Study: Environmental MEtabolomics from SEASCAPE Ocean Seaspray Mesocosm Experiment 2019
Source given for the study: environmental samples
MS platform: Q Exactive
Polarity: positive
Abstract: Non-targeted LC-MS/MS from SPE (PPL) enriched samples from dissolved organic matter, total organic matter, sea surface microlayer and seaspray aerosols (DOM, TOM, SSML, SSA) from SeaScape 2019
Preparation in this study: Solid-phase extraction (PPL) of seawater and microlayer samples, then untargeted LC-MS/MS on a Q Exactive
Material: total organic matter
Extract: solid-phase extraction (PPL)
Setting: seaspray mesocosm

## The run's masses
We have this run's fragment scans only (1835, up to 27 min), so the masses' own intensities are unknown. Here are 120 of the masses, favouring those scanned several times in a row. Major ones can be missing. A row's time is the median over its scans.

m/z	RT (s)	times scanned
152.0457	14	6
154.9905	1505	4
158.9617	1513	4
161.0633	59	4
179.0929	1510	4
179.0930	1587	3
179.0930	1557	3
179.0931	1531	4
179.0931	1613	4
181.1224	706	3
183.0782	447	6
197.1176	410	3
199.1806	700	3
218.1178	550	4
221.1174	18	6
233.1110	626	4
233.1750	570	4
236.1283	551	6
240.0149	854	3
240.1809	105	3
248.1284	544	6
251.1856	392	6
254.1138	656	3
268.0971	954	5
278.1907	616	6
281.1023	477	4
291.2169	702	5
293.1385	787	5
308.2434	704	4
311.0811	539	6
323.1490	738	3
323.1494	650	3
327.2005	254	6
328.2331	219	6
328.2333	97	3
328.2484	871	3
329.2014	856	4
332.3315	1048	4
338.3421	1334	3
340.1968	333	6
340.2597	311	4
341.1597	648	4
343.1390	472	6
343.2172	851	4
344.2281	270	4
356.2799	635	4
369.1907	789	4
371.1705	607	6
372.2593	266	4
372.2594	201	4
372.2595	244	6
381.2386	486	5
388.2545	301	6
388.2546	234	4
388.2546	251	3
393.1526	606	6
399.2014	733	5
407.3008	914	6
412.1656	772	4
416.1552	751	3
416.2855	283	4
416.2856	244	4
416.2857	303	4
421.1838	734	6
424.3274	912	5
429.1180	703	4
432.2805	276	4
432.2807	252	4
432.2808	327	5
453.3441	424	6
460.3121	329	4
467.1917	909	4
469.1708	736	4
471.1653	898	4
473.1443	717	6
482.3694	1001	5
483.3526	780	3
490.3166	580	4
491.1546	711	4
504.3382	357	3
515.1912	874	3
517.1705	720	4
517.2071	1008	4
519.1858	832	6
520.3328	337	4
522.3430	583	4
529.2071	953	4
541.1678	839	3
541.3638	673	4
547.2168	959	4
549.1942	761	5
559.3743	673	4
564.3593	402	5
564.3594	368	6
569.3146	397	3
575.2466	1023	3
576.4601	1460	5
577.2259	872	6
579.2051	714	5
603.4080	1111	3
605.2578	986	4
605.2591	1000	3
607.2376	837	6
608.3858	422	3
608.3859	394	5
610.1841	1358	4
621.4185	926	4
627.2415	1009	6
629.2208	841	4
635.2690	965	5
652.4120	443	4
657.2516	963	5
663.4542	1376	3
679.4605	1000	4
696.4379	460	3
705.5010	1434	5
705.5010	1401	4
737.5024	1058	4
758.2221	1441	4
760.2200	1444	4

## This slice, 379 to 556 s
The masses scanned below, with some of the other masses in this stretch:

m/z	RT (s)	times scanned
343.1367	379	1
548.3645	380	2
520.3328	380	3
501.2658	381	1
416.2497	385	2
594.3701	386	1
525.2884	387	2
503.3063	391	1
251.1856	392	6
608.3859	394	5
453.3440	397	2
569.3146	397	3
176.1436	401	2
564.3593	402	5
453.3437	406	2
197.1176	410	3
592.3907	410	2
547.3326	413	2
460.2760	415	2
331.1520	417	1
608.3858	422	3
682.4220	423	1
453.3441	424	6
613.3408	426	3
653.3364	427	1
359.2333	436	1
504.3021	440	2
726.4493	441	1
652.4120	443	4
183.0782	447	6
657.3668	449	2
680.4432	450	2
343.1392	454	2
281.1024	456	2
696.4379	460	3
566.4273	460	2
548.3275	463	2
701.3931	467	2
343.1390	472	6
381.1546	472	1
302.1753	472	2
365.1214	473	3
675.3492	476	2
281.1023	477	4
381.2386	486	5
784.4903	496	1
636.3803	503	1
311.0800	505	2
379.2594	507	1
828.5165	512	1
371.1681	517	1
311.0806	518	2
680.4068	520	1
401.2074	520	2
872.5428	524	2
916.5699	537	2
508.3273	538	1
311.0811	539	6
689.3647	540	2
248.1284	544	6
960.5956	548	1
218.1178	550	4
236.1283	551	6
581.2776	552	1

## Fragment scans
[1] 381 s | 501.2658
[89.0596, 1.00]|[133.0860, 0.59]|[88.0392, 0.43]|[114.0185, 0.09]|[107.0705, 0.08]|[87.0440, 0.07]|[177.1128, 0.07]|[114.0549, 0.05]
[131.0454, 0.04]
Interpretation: Ranked ion formulas (unconfirmed): C20H41N2O12+, score 0.55. Assuming C20H41N2O12+: fragments: 177.1128 C8H17O4+, 133.0860 C6H13O3+, 114.0549 C5H8NO2+, 114.0185 C4H4NO3+, 107.0705 C4H11O3+, 89.0596 C4H9O2+, 88.0392 C3H6NO2+, 87.0440 C4H7O2+.

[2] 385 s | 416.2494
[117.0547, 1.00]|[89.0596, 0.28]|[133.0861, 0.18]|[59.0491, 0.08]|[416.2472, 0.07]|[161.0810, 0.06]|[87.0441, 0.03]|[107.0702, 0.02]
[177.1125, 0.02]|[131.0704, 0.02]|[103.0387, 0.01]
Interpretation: Likely COC(=O)COCCOCCOCCOCCOCCOCCOCCO (C17H34O10, [M+NH4]+). Confidence 0.70. Likely class: Carboxylic acids and derivatives.
Possible structures for C17H34O10 [M+NH4]+ (probability): COC(=O)COCCOCCOCCOCCOCCOCCOCCO 0.70; O=C(O)CCOCCOCCOCCOCCOCCOCCOCCO 0.04; other 0.26
Annotated peaks: 416.2472 C17H38NO10+ precursor; 161.0810 C7H13O4+; 133.0861 C6H13O3+; 117.0547 C5H9O3+; 89.0596 C4H9O2+; 59.0491 C3H7O+

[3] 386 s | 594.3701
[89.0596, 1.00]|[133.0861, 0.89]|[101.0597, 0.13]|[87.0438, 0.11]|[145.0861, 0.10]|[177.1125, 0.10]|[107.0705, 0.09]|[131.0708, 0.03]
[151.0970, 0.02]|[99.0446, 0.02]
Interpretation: C25H56NO14+; most likely C25H52O14 as [M+NH4]+. No structure assigned. Confidence 0.97. Likely class: Glycerolipids.
Possible structures for C25H52O14 [M+NH4]+ (probability): OCCOCCOCCOCCOCCOCCOCC(O)COCCOCCOCCOCCOCCO (in silico) 0.07; OCCOCCOCCOCCOCCOCCOCCOCCOCCOCCOCCOCC(O)CO (in silico) 0.05; COC(O)COCCOCCOCCOCCOCCOCCOCCOCCOCCOCCOCCO 0.04; OCCOCCOCCOCCOCCOCCOCCOCC(O)COCCOCCOCCOCCO (in silico) 0.03; other 0.81
Annotated peaks: 177.1125 C8H17O4+; 145.0861 C7H13O3+; 133.0861 C6H13O3+; 107.0705 C4H11O3+; 101.0597 C5H9O2+; 89.0596 C4H9O2+; 87.0438 C4H7O2+

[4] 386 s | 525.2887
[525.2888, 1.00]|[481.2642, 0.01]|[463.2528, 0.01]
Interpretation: Ion formula probably C22H46NaO12+.

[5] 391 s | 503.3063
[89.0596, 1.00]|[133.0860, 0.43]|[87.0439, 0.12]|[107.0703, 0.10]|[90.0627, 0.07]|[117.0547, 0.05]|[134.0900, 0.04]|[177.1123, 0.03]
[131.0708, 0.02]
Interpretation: Putatively undecaethylene glycol (C22H46O12, [M+H]+): O(CCOCCOCCO)CCOCCOCCOCCOCCOCCOCCOCCO. Class: Organic oxygen compounds / Organooxygen compounds.
Annotated peaks: 177.1123 C8H17O4+; 133.0860 C6H13O3+; 131.0708 C6H11O3+; 107.0703 C4H11O3+; 89.0596 C4H9O2+; 87.0439 C4H7O2+

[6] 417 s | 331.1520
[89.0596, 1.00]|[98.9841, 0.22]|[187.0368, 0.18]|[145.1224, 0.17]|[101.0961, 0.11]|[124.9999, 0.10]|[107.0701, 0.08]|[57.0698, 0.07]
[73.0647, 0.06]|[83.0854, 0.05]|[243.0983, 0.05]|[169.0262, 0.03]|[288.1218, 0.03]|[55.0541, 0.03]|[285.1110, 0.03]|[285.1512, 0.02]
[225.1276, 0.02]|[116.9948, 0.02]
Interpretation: C12H28O8P+; most likely C12H27O8P as [M+H]+. No structure assigned. Confidence 0.99. Likely class: Organic phosphoric acids and derivatives.
Possible structures for C12H27O8P [M+H]+ (probability): CCCCOCCOCCOP(=O)(O)OCCOCCO (in silico) 0.19; CCCCOCCOCCOCCOCCOP(=O)(O)O 0.03; other 0.78
Annotated peaks: 243.0983 C8H20O6P+; 187.0368 C4H12O6P+; 145.1224 C8H17O2+; 124.9999 C2H6O4P+; 107.0701 C4H11O3+; 101.0961 C6H13O+; 98.9841 H4O4P+; 89.0596 C4H9O2+; 83.0854 C6H11+; 73.0647 C4H9O+; 57.0698 C4H9+

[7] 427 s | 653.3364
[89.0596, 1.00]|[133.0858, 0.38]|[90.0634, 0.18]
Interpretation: C28H54NaO15+; most likely C28H54O15 as [M+Na]+. No structure assigned. This ion alone may not settle the call. Confidence 0.87.
Annotated peaks: 133.0858 C6H13O3+; 89.0596 C4H9O2+

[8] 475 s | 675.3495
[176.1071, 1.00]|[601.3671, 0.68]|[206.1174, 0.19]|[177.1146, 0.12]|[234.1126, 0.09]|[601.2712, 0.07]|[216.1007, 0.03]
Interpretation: Ranked ion formulas (unconfirmed): C36H55N2O6S2+, score 0.09.

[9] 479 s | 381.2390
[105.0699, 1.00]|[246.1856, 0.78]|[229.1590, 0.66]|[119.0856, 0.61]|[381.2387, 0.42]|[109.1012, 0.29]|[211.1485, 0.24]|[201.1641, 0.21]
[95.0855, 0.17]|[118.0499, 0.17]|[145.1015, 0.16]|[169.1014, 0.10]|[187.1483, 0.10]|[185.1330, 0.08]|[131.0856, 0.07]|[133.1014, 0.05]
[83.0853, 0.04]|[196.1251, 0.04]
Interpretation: Ranked ion formulas (unconfirmed): C20H33N2O5+, score 0.74. Top candidate: [M+H]+ of C20H32N2O5. Assuming C20H33N2O5+: fragments: 246.1856 C16H24NO+, 229.1590 C16H21O+, 201.1641 C15H21+, 187.1483 C14H19+, 185.1330 C14H17+, 169.1014 C13H13+, 145.1015 C11H13+, 133.1014 C10H13+, 131.0856 C10H11+, 119.0856 C9H11+, 118.0499 C4H8NO3+, 109.1012 C8H13+, 105.0699 C8H9+, 95.0855 C7H11+, 83.0853 C6H11+.

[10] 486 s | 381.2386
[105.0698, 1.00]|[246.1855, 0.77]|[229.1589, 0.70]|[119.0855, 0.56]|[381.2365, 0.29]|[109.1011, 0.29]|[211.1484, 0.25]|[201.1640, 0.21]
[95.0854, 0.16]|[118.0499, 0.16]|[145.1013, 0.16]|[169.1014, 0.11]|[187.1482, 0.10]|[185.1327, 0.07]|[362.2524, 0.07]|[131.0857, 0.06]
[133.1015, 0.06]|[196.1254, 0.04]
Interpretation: Ranked ion formulas (unconfirmed): C20H33N2O5+, score 0.70. Top candidate: [M+H]+ of C20H32N2O5. Assuming C20H33N2O5+: assigned product ions: 246.1855 C16H24NO+, 229.1589 C16H21O+, 201.1640 C15H21+, 187.1482 C14H19+, 185.1327 C14H17+, 169.1014 C13H13+, 145.1013 C11H13+, 133.1015 C10H13+, 131.0857 C10H11+, 119.0855 C9H11+, 118.0499 C4H8NO3+, 109.1011 C8H13+, 105.0698 C8H9+, 95.0854 C7H11+.

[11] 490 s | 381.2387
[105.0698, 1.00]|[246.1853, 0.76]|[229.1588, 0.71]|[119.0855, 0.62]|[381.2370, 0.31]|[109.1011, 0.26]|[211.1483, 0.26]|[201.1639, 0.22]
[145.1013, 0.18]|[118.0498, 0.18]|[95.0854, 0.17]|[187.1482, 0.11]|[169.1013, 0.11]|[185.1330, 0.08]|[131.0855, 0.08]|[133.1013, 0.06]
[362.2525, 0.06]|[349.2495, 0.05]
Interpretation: Ranked ion formulas (unconfirmed): C20H33N2O5+, score 0.71. Top candidate: [M+H]+ of C20H32N2O5. Assuming C20H33N2O5+: peaks explained: 246.1853 C16H24NO+, 229.1588 C16H21O+, 201.1639 C15H21+, 187.1482 C14H19+, 185.1330 C14H17+, 169.1013 C13H13+, 145.1013 C11H13+, 133.1013 C10H13+, 131.0855 C10H11+, 119.0855 C9H11+, 118.0498 C4H8NO3+, 109.1011 C8H13+, 105.0698 C8H9+, 95.0854 C7H11+.

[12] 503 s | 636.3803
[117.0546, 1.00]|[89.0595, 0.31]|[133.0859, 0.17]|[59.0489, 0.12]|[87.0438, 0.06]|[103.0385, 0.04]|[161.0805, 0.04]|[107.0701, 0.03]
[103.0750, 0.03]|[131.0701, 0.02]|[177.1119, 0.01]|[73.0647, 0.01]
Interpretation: Likely COC(=O)COCCOCCOCCOCCOCCOCCOCCOCCOCCOCCOCCOCCO (C27H54O15, [M+NH4]+). Confidence 0.74. Likely class: Carboxylic acids and derivatives.
Possible structures for C27H54O15 [M+NH4]+ (probability): COC(=O)COCCOCCOCCOCCOCCOCCOCCOCCOCCOCCOCCOCCO 0.74; O=C(O)CCOCCOCCOCCOCCOCCOCCOCCOCCOCCOCCOCCOCCO 0.06; other 0.20
Annotated peaks: 161.0805 C7H13O4+; 133.0859 C6H13O3+; 117.0546 C5H9O3+; 103.0385 C4H7O3+; 89.0595 C4H9O2+; 87.0438 C4H7O2+; 59.0489 C3H7O+

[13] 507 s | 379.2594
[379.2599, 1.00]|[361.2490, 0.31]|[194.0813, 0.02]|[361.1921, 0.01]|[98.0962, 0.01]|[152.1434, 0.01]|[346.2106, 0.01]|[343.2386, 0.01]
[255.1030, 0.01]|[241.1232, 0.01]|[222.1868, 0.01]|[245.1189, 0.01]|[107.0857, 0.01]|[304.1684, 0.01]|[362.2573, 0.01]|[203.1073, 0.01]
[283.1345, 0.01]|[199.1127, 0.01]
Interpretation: The ion is C21H35N2O4+. Confidence 0.99.
Annotated peaks: 379.2599 C21H35N2O4+ precursor; 361.2490 C21H33N2O3+; 194.0813 C10H12NO3+

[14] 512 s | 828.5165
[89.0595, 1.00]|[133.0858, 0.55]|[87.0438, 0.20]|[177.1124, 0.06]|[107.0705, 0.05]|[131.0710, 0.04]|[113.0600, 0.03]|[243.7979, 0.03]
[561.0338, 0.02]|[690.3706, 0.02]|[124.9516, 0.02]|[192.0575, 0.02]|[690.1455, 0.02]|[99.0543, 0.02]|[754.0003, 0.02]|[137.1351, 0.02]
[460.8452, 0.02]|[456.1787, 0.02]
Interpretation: [M+NH4]+ of C36H74O19; best candidate, uncertain: OCCOCCOCCOCCOCCOCCOCCOCCOCCOCCOCCOCCOCCOCCOCCOCCOCCOCCO. Confidence 0.68. Likely class: Organooxygen compounds.
Possible structures for C36H74O19 [M+NH4]+ (probability): OCCOCCOCCOCCOCCOCCOCCOCCOCCOCCOCCOCCOCCOCCOCCOCCOCCOCCO 0.68; other 0.32
Annotated peaks: 177.1124 C8H17O4+; 133.0858 C6H13O3+; 131.0710 C6H11O3+; 107.0705 C4H11O3+; 89.0595 C4H9O2+; 87.0438 C4H7O2+

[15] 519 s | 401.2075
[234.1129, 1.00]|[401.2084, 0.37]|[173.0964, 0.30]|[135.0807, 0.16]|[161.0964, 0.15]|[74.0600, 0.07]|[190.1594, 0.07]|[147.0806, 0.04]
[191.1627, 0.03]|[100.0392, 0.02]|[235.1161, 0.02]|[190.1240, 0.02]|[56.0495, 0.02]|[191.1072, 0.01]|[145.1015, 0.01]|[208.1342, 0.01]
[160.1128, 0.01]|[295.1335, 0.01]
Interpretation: C22H29N2O5+; most likely C22H28N2O5 as [M+H]+. No structure assigned. Confidence 0.88.
Possible structures for C22H28N2O5 [M+H]+ (probability): CC(Cc1ccc(OCC2CNC(=O)O2)cc1)NCC(O)COc1ccccc1 (in silico) 0.20; other 0.80
Annotated peaks: 401.2084 C22H29N2O5+ precursor; 234.1129 C13H16NO3+; 190.1594 C13H20N+; 173.0964 C12H13O+; 161.0964 C11H13O+; 147.0806 C10H11O+; 135.0807 C9H11O+; 74.0600 C3H8NO+

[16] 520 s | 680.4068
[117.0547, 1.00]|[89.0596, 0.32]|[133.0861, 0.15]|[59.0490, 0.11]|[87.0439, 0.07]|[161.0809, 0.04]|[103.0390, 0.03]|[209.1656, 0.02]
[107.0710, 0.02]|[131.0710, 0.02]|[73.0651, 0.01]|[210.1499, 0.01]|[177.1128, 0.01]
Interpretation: [M+NH4]+ of C29H58O16; best candidate, uncertain: COC(=O)COCCOCCOCCOCCOCCOCCOCCOCCOCCOCCOCCOCCOCCO. Confidence 0.68. Likely class: Carboxylic acids and derivatives.
Possible structures for C29H58O16 [M+NH4]+ (probability): COC(=O)COCCOCCOCCOCCOCCOCCOCCOCCOCCOCCOCCOCCOCCO 0.68; O=C(O)CCOCCOCCOCCOCCOCCOCCOCCOCCOCCOCCOCCOCCOCCO 0.03; other 0.29
Annotated peaks: 161.0809 C7H13O4+; 133.0861 C6H13O3+; 117.0547 C5H9O3+; 89.0596 C4H9O2+; 87.0439 C4H7O2+; 59.0490 C3H7O+

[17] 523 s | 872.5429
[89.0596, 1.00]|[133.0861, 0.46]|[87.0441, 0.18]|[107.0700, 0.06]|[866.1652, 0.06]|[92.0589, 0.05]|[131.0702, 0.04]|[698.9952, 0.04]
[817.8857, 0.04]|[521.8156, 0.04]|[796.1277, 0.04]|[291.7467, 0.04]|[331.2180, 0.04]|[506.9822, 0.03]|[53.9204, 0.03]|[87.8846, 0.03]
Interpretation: Likely OCCOCCOCCOCCOCCOCCOCCOCCOCCOCCOCCOCCOCCOCCOCCOCCOCCOCCOCCO (C38H78O20, [M+NH4]+). Confidence 0.71. Likely class: Organooxygen compounds.
Possible structures for C38H78O20 [M+NH4]+ (probability): OCCOCCOCCOCCOCCOCCOCCOCCOCCOCCOCCOCCOCCOCCOCCOCCOCCOCCOCCO 0.71; other 0.29
Annotated peaks: 133.0861 C6H13O3+; 131.0702 C6H11O3+; 107.0700 C4H11O3+; 89.0596 C4H9O2+; 87.0441 C4H7O2+

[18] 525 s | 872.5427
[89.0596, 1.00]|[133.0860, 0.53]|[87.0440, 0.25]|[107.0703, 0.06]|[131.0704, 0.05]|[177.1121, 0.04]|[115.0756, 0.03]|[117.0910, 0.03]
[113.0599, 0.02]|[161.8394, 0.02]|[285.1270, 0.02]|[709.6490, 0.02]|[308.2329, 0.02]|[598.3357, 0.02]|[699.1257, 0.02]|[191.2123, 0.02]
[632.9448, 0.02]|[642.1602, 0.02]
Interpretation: Likely OCCOCCOCCOCCOCCOCCOCCOCCOCCOCCOCCOCCOCCOCCOCCOCCOCCOCCOCCO (C38H78O20, [M+NH4]+). Confidence 0.73. Likely class: Organooxygen compounds.
Possible structures for C38H78O20 [M+NH4]+ (probability): OCCOCCOCCOCCOCCOCCOCCOCCOCCOCCOCCOCCOCCOCCOCCOCCOCCOCCOCCO 0.73; other 0.27
Annotated peaks: 133.0860 C6H13O3+; 131.0704 C6H11O3+; 107.0703 C4H11O3+; 89.0596 C4H9O2+; 87.0440 C4H7O2+

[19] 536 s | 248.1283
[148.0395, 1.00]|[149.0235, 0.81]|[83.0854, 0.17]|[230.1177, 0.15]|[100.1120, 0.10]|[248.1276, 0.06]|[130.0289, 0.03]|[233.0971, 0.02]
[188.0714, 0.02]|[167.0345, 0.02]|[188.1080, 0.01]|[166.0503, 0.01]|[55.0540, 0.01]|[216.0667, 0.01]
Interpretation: Likely 2-(cyclohexylcarbamoyl)benzoic acid, O=C(O)c1ccccc1C(=O)NC1CCCCC1 (C14H17NO3, [M+H]+). Confidence 0.76. Likely class: Benzene and substituted derivatives.
Possible structures for C14H17NO3 [M+H]+ (probability): 2-(cyclohexylcarbamoyl)benzoic acid, O=C(O)c1ccccc1C(=O)NC1CCCCC1 0.76; other 0.24
Annotated peaks: 248.1276 C14H18NO3+ precursor; 230.1177 C14H16NO2+; 149.0235 C8H5O3+; 148.0395 C8H6NO2+; 100.1120 C6H14N+; 83.0854 C6H11+

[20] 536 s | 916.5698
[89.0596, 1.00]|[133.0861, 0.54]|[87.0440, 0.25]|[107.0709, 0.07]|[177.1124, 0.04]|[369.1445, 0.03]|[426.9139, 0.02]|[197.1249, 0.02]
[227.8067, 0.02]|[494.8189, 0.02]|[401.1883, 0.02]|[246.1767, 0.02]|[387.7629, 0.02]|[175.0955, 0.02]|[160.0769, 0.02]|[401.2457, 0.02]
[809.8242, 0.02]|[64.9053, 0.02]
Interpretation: Likely OCCOCCOCCOCCOCCOCCOCCOCCOCCOCCOCCOCCOCCOCCOCCOCCOCCOCCOCCOCCO (C40H82O21, [M+NH4]+). Confidence 0.76. Likely class: Organooxygen compounds.
Possible structures for C40H82O21 [M+NH4]+ (probability): OCCOCCOCCOCCOCCOCCOCCOCCOCCOCCOCCOCCOCCOCCOCCOCCOCCOCCOCCOCCO 0.76; other 0.24
Annotated peaks: 177.1124 C8H17O4+; 133.0861 C6H13O3+; 107.0709 C4H11O3+; 89.0596 C4H9O2+; 87.0440 C4H7O2+

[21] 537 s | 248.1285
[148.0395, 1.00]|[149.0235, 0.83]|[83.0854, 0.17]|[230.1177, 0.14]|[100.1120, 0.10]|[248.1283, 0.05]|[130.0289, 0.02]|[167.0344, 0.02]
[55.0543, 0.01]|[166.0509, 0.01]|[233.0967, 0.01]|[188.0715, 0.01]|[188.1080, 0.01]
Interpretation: Likely 2-(cyclohexylcarbamoyl)benzoic acid, O=C(O)c1ccccc1C(=O)NC1CCCCC1 (C14H17NO3, [M+H]+). Confidence 0.76. Likely class: Benzene and substituted derivatives.
Possible structures for C14H17NO3 [M+H]+ (probability): 2-(cyclohexylcarbamoyl)benzoic acid, O=C(O)c1ccccc1C(=O)NC1CCCCC1 0.76; other 0.24
Annotated peaks: 248.1283 C14H18NO3+ precursor; 230.1177 C14H16NO2+; 149.0235 C8H5O3+; 148.0395 C8H6NO2+; 100.1120 C6H14N+; 83.0854 C6H11+

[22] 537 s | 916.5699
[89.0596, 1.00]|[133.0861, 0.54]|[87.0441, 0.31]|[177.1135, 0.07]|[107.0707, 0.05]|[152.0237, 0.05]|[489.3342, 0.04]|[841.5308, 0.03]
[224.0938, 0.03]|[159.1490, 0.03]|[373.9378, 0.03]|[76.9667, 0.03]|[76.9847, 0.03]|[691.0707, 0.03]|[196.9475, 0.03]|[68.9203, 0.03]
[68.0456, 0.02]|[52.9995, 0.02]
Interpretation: Likely OCCOCCOCCOCCOCCOCCOCCOCCOCCOCCOCCOCCOCCOCCOCCOCCOCCOCCOCCOCCO (C40H82O21, [M+NH4]+). Confidence 0.75. Likely class: Organooxygen compounds.
Possible structures for C40H82O21 [M+NH4]+ (probability): OCCOCCOCCOCCOCCOCCOCCOCCOCCOCCOCCOCCOCCOCCOCCOCCOCCOCCOCCOCCO 0.75; other 0.25
Annotated peaks: 133.0861 C6H13O3+; 107.0707 C4H11O3+; 89.0596 C4H9O2+; 87.0441 C4H7O2+

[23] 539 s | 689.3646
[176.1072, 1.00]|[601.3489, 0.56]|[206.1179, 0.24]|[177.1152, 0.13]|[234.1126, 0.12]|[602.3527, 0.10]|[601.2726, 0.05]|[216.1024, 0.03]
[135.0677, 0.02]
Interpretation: Ranked ion formulas (unconfirmed): C36H53N2O11+, score 0.33.

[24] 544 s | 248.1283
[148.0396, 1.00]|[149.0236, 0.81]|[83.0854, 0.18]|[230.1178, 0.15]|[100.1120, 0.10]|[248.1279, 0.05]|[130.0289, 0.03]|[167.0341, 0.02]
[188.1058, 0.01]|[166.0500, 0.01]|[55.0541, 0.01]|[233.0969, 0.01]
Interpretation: Likely 2-(cyclohexylcarbamoyl)benzoic acid, O=C(O)c1ccccc1C(=O)NC1CCCCC1 (C14H17NO3, [M+H]+). Confidence 0.76. Likely class: Benzene and substituted derivatives.
Possible structures for C14H17NO3 [M+H]+ (probability): 2-(cyclohexylcarbamoyl)benzoic acid, O=C(O)c1ccccc1C(=O)NC1CCCCC1 0.76; other 0.24
Annotated peaks: 248.1279 C14H18NO3+ precursor; 230.1178 C14H16NO2+; 149.0236 C8H5O3+; 148.0396 C8H6NO2+; 100.1120 C6H14N+; 83.0854 C6H11+

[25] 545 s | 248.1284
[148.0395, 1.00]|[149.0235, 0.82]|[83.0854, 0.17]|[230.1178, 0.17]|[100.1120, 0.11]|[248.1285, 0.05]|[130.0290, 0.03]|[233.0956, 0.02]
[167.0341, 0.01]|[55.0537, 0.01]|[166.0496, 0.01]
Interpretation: Likely 2-(cyclohexylcarbamoyl)benzoic acid, O=C(O)c1ccccc1C(=O)NC1CCCCC1 (C14H17NO3, [M+H]+). Confidence 0.76. Likely class: Benzene and substituted derivatives.
Possible structures for C14H17NO3 [M+H]+ (probability): 2-(cyclohexylcarbamoyl)benzoic acid, O=C(O)c1ccccc1C(=O)NC1CCCCC1 0.76; other 0.24
Annotated peaks: 248.1285 C14H18NO3+ precursor; 230.1178 C14H16NO2+; 149.0235 C8H5O3+; 148.0395 C8H6NO2+; 100.1120 C6H14N+; 83.0854 C6H11+

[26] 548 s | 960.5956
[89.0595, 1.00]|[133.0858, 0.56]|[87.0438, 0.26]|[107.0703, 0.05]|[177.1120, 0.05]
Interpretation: Likely OCCOCCOCCOCCOCCOCCOCCOCCOCCOCCOCCOCCOCCOCCOCCOCCOCCOCCOCCOCCOCCO (C42H86O22, [M+NH4]+). Confidence 0.77. Likely class: Organooxygen compounds.
Possible structures for C42H86O22 [M+NH4]+ (probability): OCCOCCOCCOCCOCCOCCOCCOCCOCCOCCOCCOCCOCCOCCOCCOCCOCCOCCOCCOCCOCCO 0.77; other 0.23
Annotated peaks: 177.1120 C8H17O4+; 133.0858 C6H13O3+; 107.0703 C4H11O3+; 89.0595 C4H9O2+; 87.0438 C4H7O2+

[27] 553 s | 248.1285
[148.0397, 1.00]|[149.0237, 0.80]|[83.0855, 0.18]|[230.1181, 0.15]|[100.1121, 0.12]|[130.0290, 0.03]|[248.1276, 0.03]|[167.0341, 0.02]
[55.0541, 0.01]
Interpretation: Likely 2-(cyclohexylcarbamoyl)benzoic acid, O=C(O)c1ccccc1C(=O)NC1CCCCC1 (C14H17NO3, [M+H]+). Confidence 0.76. Likely class: Benzene and substituted derivatives.
Possible structures for C14H17NO3 [M+H]+ (probability): 2-(cyclohexylcarbamoyl)benzoic acid, O=C(O)c1ccccc1C(=O)NC1CCCCC1 0.76; other 0.24
Annotated peaks: 248.1276 C14H18NO3+ precursor; 230.1181 C14H16NO2+; 149.0237 C8H5O3+; 148.0397 C8H6NO2+; 100.1121 C6H14N+; 83.0855 C6H11+

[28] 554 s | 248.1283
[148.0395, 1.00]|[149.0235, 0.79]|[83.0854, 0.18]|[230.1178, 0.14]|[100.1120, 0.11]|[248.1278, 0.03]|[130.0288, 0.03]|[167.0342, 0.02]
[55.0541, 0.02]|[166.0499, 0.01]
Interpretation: Likely 2-(cyclohexylcarbamoyl)benzoic acid, O=C(O)c1ccccc1C(=O)NC1CCCCC1 (C14H17NO3, [M+H]+). Confidence 0.76. Likely class: Benzene and substituted derivatives.
Possible structures for C14H17NO3 [M+H]+ (probability): 2-(cyclohexylcarbamoyl)benzoic acid, O=C(O)c1ccccc1C(=O)NC1CCCCC1 0.76; other 0.24
Annotated peaks: 248.1278 C14H18NO3+ precursor; 230.1178 C14H16NO2+; 149.0235 C8H5O3+; 148.0395 C8H6NO2+; 100.1120 C6H14N+; 83.0854 C6H11+

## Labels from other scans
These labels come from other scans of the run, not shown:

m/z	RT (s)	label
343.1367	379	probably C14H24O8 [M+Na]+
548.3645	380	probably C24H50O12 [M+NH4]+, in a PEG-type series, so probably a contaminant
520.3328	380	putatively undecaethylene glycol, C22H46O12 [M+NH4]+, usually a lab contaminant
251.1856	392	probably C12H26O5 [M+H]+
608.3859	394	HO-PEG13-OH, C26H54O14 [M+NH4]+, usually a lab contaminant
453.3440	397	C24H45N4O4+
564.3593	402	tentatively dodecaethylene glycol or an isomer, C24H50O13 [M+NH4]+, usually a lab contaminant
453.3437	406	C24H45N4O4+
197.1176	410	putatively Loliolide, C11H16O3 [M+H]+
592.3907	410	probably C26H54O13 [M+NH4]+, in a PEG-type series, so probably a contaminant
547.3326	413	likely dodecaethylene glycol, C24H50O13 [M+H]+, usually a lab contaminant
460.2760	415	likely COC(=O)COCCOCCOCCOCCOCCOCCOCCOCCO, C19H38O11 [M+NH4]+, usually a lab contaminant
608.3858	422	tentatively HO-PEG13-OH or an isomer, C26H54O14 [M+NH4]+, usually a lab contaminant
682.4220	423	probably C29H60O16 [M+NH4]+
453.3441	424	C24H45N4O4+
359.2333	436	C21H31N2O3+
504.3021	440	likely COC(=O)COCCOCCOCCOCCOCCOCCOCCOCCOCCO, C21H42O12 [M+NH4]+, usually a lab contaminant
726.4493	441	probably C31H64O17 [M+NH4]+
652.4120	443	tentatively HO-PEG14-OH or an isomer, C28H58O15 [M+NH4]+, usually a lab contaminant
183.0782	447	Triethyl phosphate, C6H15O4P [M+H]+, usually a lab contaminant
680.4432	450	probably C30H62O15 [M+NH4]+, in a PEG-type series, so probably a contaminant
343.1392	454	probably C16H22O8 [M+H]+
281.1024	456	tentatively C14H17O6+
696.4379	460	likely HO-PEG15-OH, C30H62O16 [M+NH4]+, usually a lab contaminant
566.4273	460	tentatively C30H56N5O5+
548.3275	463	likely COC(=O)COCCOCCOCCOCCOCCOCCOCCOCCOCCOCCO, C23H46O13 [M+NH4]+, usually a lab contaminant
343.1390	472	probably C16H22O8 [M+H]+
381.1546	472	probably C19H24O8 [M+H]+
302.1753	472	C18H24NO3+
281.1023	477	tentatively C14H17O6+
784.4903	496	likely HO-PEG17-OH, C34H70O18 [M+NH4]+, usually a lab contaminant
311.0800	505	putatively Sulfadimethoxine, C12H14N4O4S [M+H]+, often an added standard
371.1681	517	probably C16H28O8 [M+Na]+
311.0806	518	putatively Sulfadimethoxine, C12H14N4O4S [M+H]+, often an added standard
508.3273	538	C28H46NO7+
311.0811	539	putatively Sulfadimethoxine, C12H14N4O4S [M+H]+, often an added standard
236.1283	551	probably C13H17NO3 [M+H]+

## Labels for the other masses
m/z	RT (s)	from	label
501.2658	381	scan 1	unknown
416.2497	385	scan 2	likely COC(=O)COCCOCCOCCOCCOCCOCCOCCO, C17H34O10 [M+NH4]+, usually a lab contaminant
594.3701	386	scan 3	probably C25H52O14 [M+NH4]+
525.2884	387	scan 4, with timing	probably [M+Na]+ of the molecule that gives 503.3063 (putatively undecaethylene glycol), usually a lab contaminant
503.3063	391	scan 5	putatively undecaethylene glycol, C22H46O12 [M+H]+, usually a lab contaminant
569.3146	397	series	probably an ethoxylated polymer, in a series with steps of C2H4O
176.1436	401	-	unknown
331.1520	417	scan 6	probably C12H27O8P [M+H]+
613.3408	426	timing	probably [M+Na]+ of the molecule that gives 608.3858 (tentatively HO-PEG13-OH or an isomer), usually a lab contaminant
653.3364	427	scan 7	probably C28H54O15 [M+Na]+
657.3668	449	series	probably an ethoxylated polymer, in a series with steps of C2H4O
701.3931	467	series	probably an ethoxylated polymer, in a series with steps of C2H4O
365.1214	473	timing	probably [M+Na]+ of the molecule that gives 343.1390 (C16H22O8)
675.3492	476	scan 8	unknown
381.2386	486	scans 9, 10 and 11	unknown
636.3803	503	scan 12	likely COC(=O)COCCOCCOCCOCCOCCOCCOCCOCCOCCOCCOCCOCCO, C27H54O15 [M+NH4]+, usually a lab contaminant
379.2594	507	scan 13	C21H35N2O4+
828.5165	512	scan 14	tentatively OCCOCCOCCOCCOCCOCCOCCOCCOCCOCCOCCOCCOCCOCCOCCOCCOCCOCCO, C36H74O19 [M+NH4]+, usually a lab contaminant
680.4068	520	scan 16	tentatively COC(=O)COCCOCCOCCOCCOCCOCCOCCOCCOCCOCCOCCOCCOCCO, C29H58O16 [M+NH4]+, usually a lab contaminant
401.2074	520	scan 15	probably C22H28N2O5 [M+H]+
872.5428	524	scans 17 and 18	likely OCCOCCOCCOCCOCCOCCOCCOCCOCCOCCOCCOCCOCCOCCOCCOCCOCCOCCOCCO, C38H78O20 [M+NH4]+, usually a lab contaminant
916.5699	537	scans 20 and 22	likely OCCOCCOCCOCCOCCOCCOCCOCCOCCOCCOCCOCCOCCOCCOCCOCCOCCOCCOCCOCCO, C40H82O21 [M+NH4]+, usually a lab contaminant
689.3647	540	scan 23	unknown
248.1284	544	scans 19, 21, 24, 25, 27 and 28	likely 2-(cyclohexylcarbamoyl)benzoic acid, C14H17NO3 [M+H]+
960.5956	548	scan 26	likely OCCOCCOCCOCCOCCOCCOCCOCCOCCOCCOCCOCCOCCOCCOCCOCCOCCOCCOCCOCCOCCO, C42H86O22 [M+NH4]+, usually a lab contaminant
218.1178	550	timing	probably [M+H-H2O]+ of the molecule that gives 236.1283 (C13H17NO3)
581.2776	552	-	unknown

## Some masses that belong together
- At 391 s, 2 masses probably come from one molecule, putatively undecaethylene glycol (C22H46O12), usually a lab contaminant: 503.3063 [M+H]+ and 525.2884 [M+Na]+.
- At 422 s, 2 masses probably come from one molecule, tentatively HO-PEG13-OH or an isomer (C26H54O14), usually a lab contaminant: 608.3858 [M+NH4]+ and 613.3408 [M+Na]+.
- At 472 s, 2 masses probably come from one molecule, C16H22O8: 343.1390 [M+H]+ and 365.1214 [M+Na]+.
- At 551 s, 2 masses probably come from one molecule, C13H17NO3: 236.1283 [M+H]+ and 218.1178 [M+H-H2O]+.